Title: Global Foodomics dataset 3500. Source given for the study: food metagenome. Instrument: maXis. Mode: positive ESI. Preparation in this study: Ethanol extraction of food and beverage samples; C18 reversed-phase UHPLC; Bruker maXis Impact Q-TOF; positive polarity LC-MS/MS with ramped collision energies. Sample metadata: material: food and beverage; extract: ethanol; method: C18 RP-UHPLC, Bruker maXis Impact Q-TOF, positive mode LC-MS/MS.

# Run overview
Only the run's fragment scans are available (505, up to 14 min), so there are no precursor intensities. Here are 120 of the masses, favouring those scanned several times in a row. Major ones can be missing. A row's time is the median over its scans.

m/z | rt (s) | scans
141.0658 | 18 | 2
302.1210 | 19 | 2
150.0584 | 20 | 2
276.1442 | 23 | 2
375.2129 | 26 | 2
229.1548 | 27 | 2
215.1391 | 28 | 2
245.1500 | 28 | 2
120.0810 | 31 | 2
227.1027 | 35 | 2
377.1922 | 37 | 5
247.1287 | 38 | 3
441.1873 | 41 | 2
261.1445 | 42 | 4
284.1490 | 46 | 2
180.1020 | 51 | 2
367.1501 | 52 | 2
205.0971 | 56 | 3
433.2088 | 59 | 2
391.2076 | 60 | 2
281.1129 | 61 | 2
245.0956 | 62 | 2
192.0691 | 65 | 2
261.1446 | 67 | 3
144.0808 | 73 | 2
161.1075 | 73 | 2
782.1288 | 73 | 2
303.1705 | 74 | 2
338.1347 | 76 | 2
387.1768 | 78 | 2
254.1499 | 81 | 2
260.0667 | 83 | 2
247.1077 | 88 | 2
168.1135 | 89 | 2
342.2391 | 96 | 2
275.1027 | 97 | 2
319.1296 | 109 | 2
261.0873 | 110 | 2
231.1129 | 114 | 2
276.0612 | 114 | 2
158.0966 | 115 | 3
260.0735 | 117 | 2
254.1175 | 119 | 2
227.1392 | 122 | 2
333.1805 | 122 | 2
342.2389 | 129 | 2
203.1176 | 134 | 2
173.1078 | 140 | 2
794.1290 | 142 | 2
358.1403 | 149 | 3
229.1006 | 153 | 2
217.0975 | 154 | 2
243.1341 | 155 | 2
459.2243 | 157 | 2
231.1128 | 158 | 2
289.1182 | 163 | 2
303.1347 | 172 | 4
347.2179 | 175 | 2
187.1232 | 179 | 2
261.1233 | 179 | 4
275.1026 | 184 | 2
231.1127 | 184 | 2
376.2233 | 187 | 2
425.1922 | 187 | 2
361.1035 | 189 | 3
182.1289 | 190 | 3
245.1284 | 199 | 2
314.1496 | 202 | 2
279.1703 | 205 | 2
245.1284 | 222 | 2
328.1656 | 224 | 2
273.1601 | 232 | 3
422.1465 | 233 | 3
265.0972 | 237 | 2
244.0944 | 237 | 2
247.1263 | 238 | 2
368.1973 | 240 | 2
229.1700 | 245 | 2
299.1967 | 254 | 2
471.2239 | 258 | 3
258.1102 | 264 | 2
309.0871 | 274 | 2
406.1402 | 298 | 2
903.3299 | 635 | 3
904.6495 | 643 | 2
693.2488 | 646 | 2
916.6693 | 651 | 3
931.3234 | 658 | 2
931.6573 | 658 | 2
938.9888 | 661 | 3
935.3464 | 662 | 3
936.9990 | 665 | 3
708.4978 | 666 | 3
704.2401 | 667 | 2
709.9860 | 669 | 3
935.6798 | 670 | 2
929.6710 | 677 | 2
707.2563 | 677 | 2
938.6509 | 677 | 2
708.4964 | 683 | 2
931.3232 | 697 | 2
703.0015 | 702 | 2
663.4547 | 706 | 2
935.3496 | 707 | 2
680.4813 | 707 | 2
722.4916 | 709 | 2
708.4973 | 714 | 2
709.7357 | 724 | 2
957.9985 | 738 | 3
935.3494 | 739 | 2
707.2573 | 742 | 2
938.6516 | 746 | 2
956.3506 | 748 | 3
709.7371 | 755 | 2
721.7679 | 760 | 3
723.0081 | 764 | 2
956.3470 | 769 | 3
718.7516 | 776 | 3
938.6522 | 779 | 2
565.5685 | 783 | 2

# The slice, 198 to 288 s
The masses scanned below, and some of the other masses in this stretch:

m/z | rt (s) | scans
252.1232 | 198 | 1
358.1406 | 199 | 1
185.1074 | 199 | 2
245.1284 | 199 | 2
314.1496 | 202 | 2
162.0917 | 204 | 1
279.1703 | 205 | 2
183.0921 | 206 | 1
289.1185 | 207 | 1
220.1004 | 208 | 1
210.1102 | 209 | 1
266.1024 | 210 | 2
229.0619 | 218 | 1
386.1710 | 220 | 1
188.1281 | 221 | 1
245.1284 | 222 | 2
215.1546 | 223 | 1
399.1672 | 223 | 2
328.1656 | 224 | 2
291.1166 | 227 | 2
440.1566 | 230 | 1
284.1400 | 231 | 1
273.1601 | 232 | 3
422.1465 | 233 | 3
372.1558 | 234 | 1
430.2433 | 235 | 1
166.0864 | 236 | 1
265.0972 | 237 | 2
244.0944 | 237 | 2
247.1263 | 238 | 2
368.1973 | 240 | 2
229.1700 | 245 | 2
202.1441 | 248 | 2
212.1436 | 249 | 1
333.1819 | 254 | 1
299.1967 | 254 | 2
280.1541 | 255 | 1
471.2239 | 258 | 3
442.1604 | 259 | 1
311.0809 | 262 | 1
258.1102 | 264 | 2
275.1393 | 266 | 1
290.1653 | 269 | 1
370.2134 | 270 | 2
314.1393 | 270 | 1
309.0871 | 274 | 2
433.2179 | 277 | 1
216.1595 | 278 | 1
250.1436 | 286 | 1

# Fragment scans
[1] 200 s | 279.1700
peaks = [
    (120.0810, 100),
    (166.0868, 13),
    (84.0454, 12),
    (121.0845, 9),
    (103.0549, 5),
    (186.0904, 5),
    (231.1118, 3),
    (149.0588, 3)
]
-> [M+H]+ of C15H22N2O3; a weak lead is 2-[[(2S)-2-amino-3-phenylpropanoyl]amino]hexanoic acid, CCCCC(NC(=O)C(N)Cc1ccccc1)C(=O)O or something close to it. Likely class: Carboxylic acids and derivatives.
Annotated peaks:
  84.0454 = C4H6NO+
  103.0549 = C8H7+
  120.0810 = C8H10N+
  166.0868 = C9H12NO2+

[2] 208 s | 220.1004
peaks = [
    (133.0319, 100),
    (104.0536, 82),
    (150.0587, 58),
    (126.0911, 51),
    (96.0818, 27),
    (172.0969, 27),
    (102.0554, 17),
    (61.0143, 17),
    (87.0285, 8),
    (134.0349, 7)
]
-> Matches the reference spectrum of Met-C4:0. Formula C9H17NO3S, ion [M+H]+, structure CCCC(=O)NC(CCSC)C(=O)O.
Annotated peaks:
  96.0818 = C6H10N+
  102.0554 = C4H8NO2+
  104.0536 = C4H10NS+
  126.0911 = C7H12NO+
  133.0319 = C5H9O2S+ (piece *C(CCSC)C(=O)O)
  150.0587 = C5H12NO2S+ (piece *NC(CCSC)C(=O)O)
  172.0969 = C8H14NO3+

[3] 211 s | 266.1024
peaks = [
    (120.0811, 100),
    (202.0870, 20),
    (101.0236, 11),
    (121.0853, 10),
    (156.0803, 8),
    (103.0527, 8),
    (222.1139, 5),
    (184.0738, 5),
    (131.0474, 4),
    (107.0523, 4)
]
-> [M+H]+ of C13H15NO5; best candidate, uncertain: N-succinyl-phenylalanine, O=C(O)CCC(=O)NC(Cc1ccccc1)C(=O)O. Likely class: Carboxylic acids and derivatives.
Annotated peaks:
  101.0236 = C4H5O3+
  120.0811 = C8H10N+
  156.0803 = C11H10N+
  202.0870 = C12H12NO2+
Structure candidates for C13H15NO5 [M+H]+, most likely first:
  N-succinyl-phenylalanine, O=C(O)CCC(=O)NC(Cc1ccccc1)C(=O)O 69%
  not listed 31%

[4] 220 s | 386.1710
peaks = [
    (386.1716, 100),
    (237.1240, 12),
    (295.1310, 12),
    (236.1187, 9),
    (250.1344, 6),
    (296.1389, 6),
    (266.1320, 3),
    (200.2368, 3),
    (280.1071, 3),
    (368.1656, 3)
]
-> Ion formula probably C20H24N3O5+.
Annotated peaks:
  236.1187 = C15H14N3+
  237.1240 = C12H17N2O3+
  250.1344 = C16H16N3+
  295.1310 = C17H17N3O2+•
  296.1389 = C17H18N3O2+
  386.1716 = precursor

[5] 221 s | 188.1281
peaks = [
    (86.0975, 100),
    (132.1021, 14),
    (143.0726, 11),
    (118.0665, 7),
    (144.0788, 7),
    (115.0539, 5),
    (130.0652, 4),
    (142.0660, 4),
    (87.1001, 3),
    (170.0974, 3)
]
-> Ion formula probably C9H18NO3+. This spectrum alone may not be enough to confirm it.
Annotated peaks:
  86.0975 = C5H12N+
  132.1021 = C6H14NO2+
Structure candidates for C9H17NO3 [M+H]+, most likely first:
  4-methyl-2-(propanoylamino)pentanoic acid, CCC(=O)NC(CC(C)C)C(=O)O 10%
  not listed 90%

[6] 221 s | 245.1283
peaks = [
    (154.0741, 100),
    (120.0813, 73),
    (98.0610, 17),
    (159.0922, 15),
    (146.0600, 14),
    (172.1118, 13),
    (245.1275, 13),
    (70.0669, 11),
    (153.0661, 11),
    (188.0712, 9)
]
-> Ion formula C14H17N2O2+; adduct and structure open. Likely class: Carboxylic acids and derivatives.
Annotated peaks:
  98.0610 = C5H8NO+
  120.0813 = C8H10N+
  146.0600 = C9H8NO+
  153.0661 = C7H9N2O2+
  154.0741 = C7H10N2O2+•
  159.0922 = C10H11N2+
  172.1118 = C12H14N+
  188.0712 = C11H10NO2+
  245.1275 = precursor

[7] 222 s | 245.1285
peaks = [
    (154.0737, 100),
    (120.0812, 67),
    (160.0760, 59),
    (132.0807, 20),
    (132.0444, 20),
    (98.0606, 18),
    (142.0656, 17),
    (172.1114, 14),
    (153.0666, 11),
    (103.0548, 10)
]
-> Ion formula C14H17N2O2+; adduct and structure open. Likely class: Carboxylic acids and derivatives.
Annotated peaks:
  98.0606 = C5H8NO+
  103.0548 = C8H7+
  120.0812 = C8H10N+
  132.0444 = C8H6NO+
  132.0807 = C9H10N+
  142.0656 = C10H8N+
  153.0666 = C7H9N2O2+
  154.0737 = C7H10N2O2+•
  160.0760 = C10H10NO+
  172.1114 = C12H14N+

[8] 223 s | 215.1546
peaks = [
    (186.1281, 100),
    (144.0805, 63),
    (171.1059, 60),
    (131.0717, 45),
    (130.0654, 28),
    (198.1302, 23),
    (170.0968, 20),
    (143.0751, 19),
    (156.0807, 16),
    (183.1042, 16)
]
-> Precursor loses C2H7N to 170.0968, C3H9N to 156.0807. Low-mass fragments fit 170.0968 C12H12N+, 156.0807 C11H10N+, 144.0805 C10H10N+, 130.0654 C9H8N+. Formula: undetermined. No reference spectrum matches.

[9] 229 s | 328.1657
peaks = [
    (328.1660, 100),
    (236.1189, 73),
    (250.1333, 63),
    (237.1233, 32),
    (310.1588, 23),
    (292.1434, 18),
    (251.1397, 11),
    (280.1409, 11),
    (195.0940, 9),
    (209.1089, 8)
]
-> Ion formula probably C18H22N3O3+.
Annotated peaks:
  236.1189 = C15H14N3+
  250.1333 = C16H16N3+
  251.1397 = C13H19N2O3+
  328.1660 = precursor

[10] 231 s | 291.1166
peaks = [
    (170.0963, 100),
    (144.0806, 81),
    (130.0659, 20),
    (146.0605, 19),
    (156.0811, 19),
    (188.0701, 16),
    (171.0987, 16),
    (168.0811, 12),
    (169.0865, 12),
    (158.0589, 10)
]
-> Likely formula C15H18N2O2S ([M+H]+, ion C15H19N2O2S+).
Annotated peaks:
  130.0659 = C9H8N+
  144.0806 = C10H10N+
  146.0605 = C9H8NO+
  156.0811 = C11H10N+
  168.0811 = C12H10N+
  170.0963 = C12H12N+
  188.0701 = C11H10NO2+
Structure candidates for C15H18N2O2S [M+H]+, most likely first:
  CSCCC1NC(C(=O)O)Cc2c1[nH]c1ccccc21 (in silico) 18%
  not listed 82%

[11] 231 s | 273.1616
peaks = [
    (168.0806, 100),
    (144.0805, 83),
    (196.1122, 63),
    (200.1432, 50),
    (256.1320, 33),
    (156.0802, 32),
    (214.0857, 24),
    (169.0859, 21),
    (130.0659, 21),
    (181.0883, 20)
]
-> Low-mass fragments fit 130.0659 C9H8N+. Formula: undetermined. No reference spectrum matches.

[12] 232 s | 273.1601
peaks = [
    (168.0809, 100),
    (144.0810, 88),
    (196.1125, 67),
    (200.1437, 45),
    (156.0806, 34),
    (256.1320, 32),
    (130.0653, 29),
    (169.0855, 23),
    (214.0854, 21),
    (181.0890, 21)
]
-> Likely formula C16H20N2O2 ([M+H]+, ion C16H21N2O2+).
Annotated peaks:
  130.0653 = C9H8N+
  144.0810 = C10H10N+
  156.0806 = C11H10N+
  168.0809 = C12H10N+
  181.0890 = C13H11N+•
  196.1125 = C14H14N+
  200.1437 = C14H18N+
Structure candidates for C16H20N2O2 [M+H]+, most likely first:
  CC(C)CC1NC(C(=O)O)Cc2c1[nH]c1ccccc21 25%
  CCCCC1NC(C(=O)O)Cc2c1[nH]c1ccccc21 6%
  CC(C)=CCc1[nH]c2ccccc2c1CC(N)C(=O)O 4%
  not listed 65%

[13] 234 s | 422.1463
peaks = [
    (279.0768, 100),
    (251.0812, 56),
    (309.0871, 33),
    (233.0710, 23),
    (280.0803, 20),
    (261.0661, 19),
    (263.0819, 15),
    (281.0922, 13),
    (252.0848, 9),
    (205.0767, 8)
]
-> Formula: undetermined. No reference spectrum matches.

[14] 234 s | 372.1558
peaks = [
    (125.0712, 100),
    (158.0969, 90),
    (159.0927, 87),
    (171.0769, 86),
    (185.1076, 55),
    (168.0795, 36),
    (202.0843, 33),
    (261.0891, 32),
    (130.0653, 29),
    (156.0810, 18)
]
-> Ion formula probably C19H22N3O5+.
Annotated peaks:
  125.0712 = C6H9N2O+
  130.0653 = C9H8N+
  156.0810 = C11H10N+
  158.0969 = C11H12N+
  159.0927 = C10H11N2+
  171.0769 = C7H11N2O3+
  185.1076 = C12H13N2+
  261.0891 = C16H11N3O+•

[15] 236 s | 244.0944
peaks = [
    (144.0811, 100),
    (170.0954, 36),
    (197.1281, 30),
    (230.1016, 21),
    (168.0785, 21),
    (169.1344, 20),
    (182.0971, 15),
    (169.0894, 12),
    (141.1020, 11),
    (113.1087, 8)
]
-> Precursor loses C2H2O3 to 170.0954. Low-mass fragments fit 144.0811 C10H10N+. Formula: undetermined. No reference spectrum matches.

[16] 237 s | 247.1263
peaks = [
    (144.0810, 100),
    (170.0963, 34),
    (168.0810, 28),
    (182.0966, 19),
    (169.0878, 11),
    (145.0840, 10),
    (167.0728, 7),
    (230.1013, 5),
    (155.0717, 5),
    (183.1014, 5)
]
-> Likely formula C14H18N2S ([M+H]+, ion C14H19N2S+).
Annotated peaks:
  144.0810 = C10H10N+
  168.0810 = C12H10N+
  170.0963 = C12H12N+
  182.0966 = C13H12N+
Structure candidates for C14H18N2S [M+H]+, most likely first:
  CSCCC1NCCc2c1[nH]c1ccccc21 (in silico) 15%
  not listed 85%

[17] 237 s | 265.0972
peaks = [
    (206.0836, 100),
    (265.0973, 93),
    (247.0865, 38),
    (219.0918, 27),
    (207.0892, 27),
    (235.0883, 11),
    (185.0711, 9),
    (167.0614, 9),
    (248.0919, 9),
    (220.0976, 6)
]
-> [M+H]+ of C16H12N2O2, probably Perlolyrine, OCc1ccc(-c2nccc3c2[nH]c2ccccc23)o1.
Annotated peaks:
  167.0614 = C11H7N2+ (piece *c1nccc2c1[nH]c1ccccc12)
  185.0711 = C11H9N2O+
  206.0836 = C14H10N2+•
  219.0918 = C15H11N2+
  247.0865 = C16H11N2O+
  265.0973 = precursor
Structure candidates for C16H12N2O2 [M+H]+, most likely first:
  Perlolyrine, OCc1ccc(-c2nccc3c2[nH]c2ccccc23)o1 74%
  not listed 26%

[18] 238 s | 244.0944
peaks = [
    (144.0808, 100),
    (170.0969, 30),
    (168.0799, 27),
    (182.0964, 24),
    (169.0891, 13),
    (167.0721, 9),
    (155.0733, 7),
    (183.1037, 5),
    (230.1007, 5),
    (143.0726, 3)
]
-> Low-mass fragments fit 144.0808 C10H10N+. Ranked ion formulas (unconfirmed): C12H13F3NO+, score 0.25. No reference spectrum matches.

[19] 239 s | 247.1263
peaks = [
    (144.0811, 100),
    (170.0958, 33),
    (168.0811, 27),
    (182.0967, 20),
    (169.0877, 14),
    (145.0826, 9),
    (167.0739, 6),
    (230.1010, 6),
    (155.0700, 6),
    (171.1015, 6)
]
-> Likely formula C14H18N2S ([M+H]+, ion C14H19N2S+). Likely class: Harmala alkaloids.
Annotated peaks:
  144.0811 = C10H10N+
  168.0811 = C12H10N+
  170.0958 = C12H12N+
  182.0967 = C13H12N+
  230.1010 = C14H16NS+
Structure candidates for C14H18N2S [M+H]+, most likely first:
  CSCCC1NCCc2c1[nH]c1ccccc21 (in silico) 15%
  not listed 85%

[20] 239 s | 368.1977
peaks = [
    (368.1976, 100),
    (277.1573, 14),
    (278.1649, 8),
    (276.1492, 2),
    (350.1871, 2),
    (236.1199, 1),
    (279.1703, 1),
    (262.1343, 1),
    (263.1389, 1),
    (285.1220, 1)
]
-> Ion formula probably C21H26N3O3+.
Annotated peaks:
  262.1343 = C17H16N3+
  263.1389 = C14H19N2O3+
  276.1492 = C18H18N3+
  277.1573 = C18H19N3+•
  278.1649 = C18H20N3+
  350.1871 = C21H24N3O2+
  368.1976 = precursor

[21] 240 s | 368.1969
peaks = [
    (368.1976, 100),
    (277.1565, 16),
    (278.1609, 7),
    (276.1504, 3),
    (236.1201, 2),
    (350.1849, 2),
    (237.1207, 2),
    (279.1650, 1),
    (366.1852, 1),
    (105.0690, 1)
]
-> Ion formula probably C21H26N3O3+. This ion alone may not settle the call.

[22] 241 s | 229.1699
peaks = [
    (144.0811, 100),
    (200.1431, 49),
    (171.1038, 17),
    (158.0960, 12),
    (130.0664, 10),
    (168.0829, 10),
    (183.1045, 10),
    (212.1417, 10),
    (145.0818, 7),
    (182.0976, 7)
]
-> Likely formula C15H20N2 ([M+H]+, ion C15H21N2+). This spectrum alone may not be enough to confirm it.
Annotated peaks:
  144.0811 = C10H10N+
  158.0960 = C11H12N+
  171.1038 = C12H13N+•
  200.1431 = C14H18N+

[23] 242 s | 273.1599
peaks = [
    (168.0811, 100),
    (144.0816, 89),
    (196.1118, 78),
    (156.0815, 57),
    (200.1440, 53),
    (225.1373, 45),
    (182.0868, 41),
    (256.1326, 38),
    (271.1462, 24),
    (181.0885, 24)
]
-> Likely formula C16H20N2O2 ([M+H]+, ion C16H21N2O2+).
Annotated peaks:
  144.0816 = C10H10N+
  156.0815 = C11H10N+
  168.0811 = C12H10N+
  181.0885 = C13H11N+•
  196.1118 = C14H14N+
  200.1440 = C14H18N+
Structure candidates for C16H20N2O2 [M+H]+, most likely first:
  CC(C)CC1NC(C(=O)O)Cc2c1[nH]c1ccccc21 25%
  CCCCC1NC(C(=O)O)Cc2c1[nH]c1ccccc21 6%
  CC(C)=CCc1[nH]c2ccccc2c1CC(N)C(=O)O 4%
  not listed 65%

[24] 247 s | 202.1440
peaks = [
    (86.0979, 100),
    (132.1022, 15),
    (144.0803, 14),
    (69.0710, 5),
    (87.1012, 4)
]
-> Ion formula probably C10H20NO3+. This spectrum alone may not be enough to confirm it.

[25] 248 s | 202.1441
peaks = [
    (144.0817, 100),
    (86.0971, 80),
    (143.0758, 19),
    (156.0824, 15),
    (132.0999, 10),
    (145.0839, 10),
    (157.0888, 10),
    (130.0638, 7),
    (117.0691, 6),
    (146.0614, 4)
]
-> Ion formula probably C10H20NO3+. This ion alone may not settle the call. Some main peaks are unassigned, so the spectrum may be mixed.

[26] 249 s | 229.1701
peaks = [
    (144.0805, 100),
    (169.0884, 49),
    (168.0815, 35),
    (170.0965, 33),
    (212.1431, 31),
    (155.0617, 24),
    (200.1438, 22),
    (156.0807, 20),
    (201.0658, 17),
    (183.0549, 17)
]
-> Likely formula C15H20N2 ([M+H]+, ion C15H21N2+).
Annotated peaks:
  144.0805 = C10H10N+
  156.0807 = C11H10N+
  169.0884 = C12H11N+•
  170.0965 = C12H12N+
  200.1438 = C14H18N+
  212.1431 = C15H18N+

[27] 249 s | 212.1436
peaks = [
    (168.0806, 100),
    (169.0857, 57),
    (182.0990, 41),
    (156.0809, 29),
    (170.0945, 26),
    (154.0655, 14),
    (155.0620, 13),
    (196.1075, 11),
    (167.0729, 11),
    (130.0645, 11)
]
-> Appears at about the same time as scan 22, and together they fit one molecule, C15H20N2, as [M+H]+ there and [M+H-NH3]+ here. So this ion is probably C15H18N+.

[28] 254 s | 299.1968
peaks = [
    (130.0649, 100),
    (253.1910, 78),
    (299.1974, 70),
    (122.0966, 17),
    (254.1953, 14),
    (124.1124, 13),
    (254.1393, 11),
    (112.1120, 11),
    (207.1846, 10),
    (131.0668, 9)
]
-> Likely formula C15H26N2O4 ([M+H]+, ion C15H27N2O4+).
Annotated peaks:
  112.1120 = C7H14N+
  122.0966 = C8H12N+
  124.1124 = C8H14N+
  130.0649 = C9H8N+
  253.1910 = C14H25N2O2+
  254.1393 = C13H20NO4+
  299.1974 = precursor

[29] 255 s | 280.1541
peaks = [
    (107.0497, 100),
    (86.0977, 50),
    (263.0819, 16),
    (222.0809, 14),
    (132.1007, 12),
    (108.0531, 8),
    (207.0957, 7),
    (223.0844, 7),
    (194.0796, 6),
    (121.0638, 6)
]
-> Ion formula C15H22NO4+; adduct and structure open.
Annotated peaks:
  107.0497 = C7H7O+

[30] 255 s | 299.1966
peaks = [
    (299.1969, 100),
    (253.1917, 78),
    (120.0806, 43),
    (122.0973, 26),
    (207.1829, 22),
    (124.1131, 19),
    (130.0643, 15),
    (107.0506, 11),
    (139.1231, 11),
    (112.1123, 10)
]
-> Likely formula C15H26N2O4 ([M+H]+, ion C15H27N2O4+).
Annotated peaks:
  112.1123 = C7H14N+
  120.0806 = C8H10N+
  122.0973 = C8H12N+
  124.1131 = C8H14N+
  130.0643 = C9H8N+
  139.1231 = C8H15N2+
  253.1917 = C14H25N2O2+
  299.1969 = precursor

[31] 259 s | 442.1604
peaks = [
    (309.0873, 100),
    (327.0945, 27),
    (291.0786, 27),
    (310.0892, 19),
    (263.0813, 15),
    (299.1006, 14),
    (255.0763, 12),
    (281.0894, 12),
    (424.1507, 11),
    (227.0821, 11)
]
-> Likely formula C22H23N3O7 ([M+H]+, ion C22H24N3O7+). Likely class: Harmala alkaloids.
Annotated peaks:
  227.0821 = C13H11N2O2+
  255.0763 = C14H11N2O3+
  263.0813 = C16H11N2O2+
  281.0894 = C13H15NO6+•
  299.1006 = C13H17NO7+•
  309.0873 = C17H13N2O4+
  424.1507 = C22H22N3O6+
Structure candidates for C22H23N3O7 [M+H]+, most likely first:
  O=C(CC(O)C(O)CO)c1nc(C(=O)N2CCCC2C(=O)O)cc2c1[nH]c1ccccc12 (in silico) 17%
  not listed 83%

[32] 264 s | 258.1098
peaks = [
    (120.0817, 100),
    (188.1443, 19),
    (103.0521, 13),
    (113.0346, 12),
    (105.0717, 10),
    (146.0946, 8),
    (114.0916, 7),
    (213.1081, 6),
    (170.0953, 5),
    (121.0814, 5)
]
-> Ion formula C11H12N7O+; adduct and structure open. Possibly formed in the source.

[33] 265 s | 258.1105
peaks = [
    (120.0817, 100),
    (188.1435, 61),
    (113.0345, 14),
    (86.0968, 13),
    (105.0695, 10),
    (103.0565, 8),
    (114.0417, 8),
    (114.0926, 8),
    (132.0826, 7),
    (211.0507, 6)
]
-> Ion formula C11H12N7O+; adduct and structure open. Possibly formed in the source.

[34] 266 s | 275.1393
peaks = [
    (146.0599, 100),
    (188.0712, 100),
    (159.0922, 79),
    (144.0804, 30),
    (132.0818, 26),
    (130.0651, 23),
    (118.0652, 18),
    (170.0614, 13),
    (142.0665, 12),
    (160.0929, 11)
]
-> Likely formula C15H18N2O3 ([M+H]+, ion C15H19N2O3+). Likely class: Carboxylic acids and derivatives.
Annotated peaks:
  118.0652 = C8H8N+
  130.0651 = C9H8N+
  132.0818 = C9H10N+
  144.0804 = C10H10N+
  146.0599 = C9H8NO+
  159.0922 = C10H11N2+
  188.0712 = C11H10NO2+
Structure candidates for C15H18N2O3 [M+H]+, most likely first:
  C4:0 N-Acyl Tryptophan, CCCC(=O)NC(Cc1c[nH]c2ccccc12)C(=O)O (in silico) 7%
  3-(1H-indol-3-yl)-2-(2-methylpropanamido)propanoic acid, CC(C)C(=O)NC(Cc1c[nH]c2ccccc12)C(=O)O 5%
  not listed 88%

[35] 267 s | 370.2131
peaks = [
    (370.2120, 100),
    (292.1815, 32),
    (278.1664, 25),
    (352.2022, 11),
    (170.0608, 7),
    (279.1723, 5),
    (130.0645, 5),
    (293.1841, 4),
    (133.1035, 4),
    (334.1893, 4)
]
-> Formula only (level 4): C21H27N3O3, [M+H]+.
Annotated peaks:
  130.0645 = C9H8N+
  170.0608 = C11H8NO+
  278.1664 = C18H20N3+
  292.1815 = C19H22N3+
  352.2022 = C21H26N3O2+
  370.2120 = precursor

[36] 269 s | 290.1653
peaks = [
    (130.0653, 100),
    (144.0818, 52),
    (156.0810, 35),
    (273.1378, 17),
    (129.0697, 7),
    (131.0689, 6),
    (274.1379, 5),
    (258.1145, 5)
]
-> Likely formula C19H19N3 ([M+H]+, ion C19H20N3+).
Annotated peaks:
  129.0697 = C10H9+
  130.0653 = C9H8N+
  144.0818 = C10H10N+
  156.0810 = C11H10N+

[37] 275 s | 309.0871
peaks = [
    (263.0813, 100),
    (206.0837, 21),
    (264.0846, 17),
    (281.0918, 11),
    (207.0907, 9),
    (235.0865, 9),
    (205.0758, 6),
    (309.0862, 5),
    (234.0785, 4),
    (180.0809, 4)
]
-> [M+H]+ of C17H12N2O4, probably Flazin, O=C(O)c1cc2c([nH]c3ccccc32)c(-c2ccc(CO)o2)n1. Likely class: Harmala alkaloids.
Annotated peaks:
  180.0809 = C13H10N+
  205.0758 = C14H9N2+
  206.0837 = C14H10N2+•
  235.0865 = C15H11N2O+
  263.0813 = C16H11N2O2+
  281.0918 = C16H13N2O3+
  309.0862 = precursor
Structure candidates for C17H12N2O4 [M+H]+, most likely first:
  Flazin, O=C(O)c1cc2c([nH]c3ccccc32)c(-c2ccc(CO)o2)n1 81%
  not listed 19%

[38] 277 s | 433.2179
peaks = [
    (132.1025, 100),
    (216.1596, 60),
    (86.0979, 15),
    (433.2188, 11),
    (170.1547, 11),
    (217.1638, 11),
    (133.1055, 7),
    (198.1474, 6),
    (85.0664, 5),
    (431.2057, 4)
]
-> Low-mass fragments fit 170.1547 C10H20NO+, 132.1025 C6H14NO2+. Formula: undetermined. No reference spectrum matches.

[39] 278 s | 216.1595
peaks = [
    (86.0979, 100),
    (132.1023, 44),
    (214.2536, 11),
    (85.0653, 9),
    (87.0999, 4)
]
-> Ion formula probably C11H22NO3+. This spectrum alone may not be enough to confirm it. Some main peaks are unassigned, so the spectrum may be mixed.

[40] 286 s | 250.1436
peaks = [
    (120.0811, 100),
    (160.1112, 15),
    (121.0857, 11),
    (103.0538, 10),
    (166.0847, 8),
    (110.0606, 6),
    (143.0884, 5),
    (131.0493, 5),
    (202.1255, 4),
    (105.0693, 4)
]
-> Ion formula C14H20NO3+; adduct and structure open.
Annotated peaks:
  103.0538 = C8H7+
  110.0606 = C6H8NO+
  120.0811 = C8H10N+
  131.0493 = C9H7O+

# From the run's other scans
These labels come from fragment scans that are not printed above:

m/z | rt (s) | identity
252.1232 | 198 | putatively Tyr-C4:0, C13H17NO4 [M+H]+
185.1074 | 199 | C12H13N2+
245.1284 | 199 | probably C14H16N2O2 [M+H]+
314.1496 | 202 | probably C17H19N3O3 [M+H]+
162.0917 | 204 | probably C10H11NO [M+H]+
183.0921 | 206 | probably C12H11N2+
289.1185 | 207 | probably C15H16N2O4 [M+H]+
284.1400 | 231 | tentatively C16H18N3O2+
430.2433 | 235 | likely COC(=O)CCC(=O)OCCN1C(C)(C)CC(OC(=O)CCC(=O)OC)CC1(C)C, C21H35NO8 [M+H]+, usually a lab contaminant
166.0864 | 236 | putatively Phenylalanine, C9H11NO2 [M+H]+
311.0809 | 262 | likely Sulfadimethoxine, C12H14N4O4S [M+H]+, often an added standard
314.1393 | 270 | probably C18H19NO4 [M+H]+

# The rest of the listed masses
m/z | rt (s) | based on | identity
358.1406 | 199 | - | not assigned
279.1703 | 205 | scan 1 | tentatively 2-[[(2S)-2-amino-3-phenylpropanoyl]amino]hexanoic acid or an isomer, C15H22N2O3 [M+H]+
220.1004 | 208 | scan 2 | putatively Met-C4:0, C9H17NO3S [M+H]+
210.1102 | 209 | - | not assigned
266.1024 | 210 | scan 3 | tentatively N-succinyl-phenylalanine, C13H15NO5 [M+H]+
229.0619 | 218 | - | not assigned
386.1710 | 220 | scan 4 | tentatively C20H24N3O5+
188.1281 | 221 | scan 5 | tentatively C9H18NO3+
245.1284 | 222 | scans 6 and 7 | C14H17N2O2+
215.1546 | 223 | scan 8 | not assigned
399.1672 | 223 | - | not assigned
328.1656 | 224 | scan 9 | tentatively C18H22N3O3+
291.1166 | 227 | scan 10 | probably C15H18N2O2S [M+H]+
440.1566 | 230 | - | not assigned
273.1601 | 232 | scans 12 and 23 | probably C16H20N2O2 [M+H]+
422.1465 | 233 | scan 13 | not assigned
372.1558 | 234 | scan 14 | tentatively C19H22N3O5+
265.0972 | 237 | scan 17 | likely Perlolyrine, C16H12N2O2 [M+H]+
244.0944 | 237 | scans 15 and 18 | not assigned
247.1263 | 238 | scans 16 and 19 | probably C14H18N2S [M+H]+
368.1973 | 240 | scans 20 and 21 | tentatively C21H26N3O3+
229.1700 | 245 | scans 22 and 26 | probably C15H20N2 [M+H]+
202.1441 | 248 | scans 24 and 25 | tentatively C10H20NO3+
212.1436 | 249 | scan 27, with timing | probably [M+H-NH3]+ of the molecule that gives 229.1700 (C15H20N2)
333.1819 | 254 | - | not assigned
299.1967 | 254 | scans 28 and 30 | probably C15H26N2O4 [M+H]+
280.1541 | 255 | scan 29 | C15H22NO4+
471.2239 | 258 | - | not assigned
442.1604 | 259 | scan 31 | probably C22H23N3O7 [M+H]+
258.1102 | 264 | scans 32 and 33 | probably C11H12N7O+
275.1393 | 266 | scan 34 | probably C15H18N2O3 [M+H]+
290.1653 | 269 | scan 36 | probably C19H19N3 [M+H]+
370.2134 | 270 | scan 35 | probably C21H27N3O3 [M+H]+
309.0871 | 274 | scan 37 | likely Flazin, C17H12N2O4 [M+H]+
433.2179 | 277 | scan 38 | not assigned
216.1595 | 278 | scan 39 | tentatively C11H22NO3+ (the spectrum may be mixed)
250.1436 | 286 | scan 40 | C14H20NO3+

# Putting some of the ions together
- At 245 s, 2 masses probably come from one molecule, C15H20N2: 229.1700 [M+H]+ and 212.1436 [M+H-NH3]+.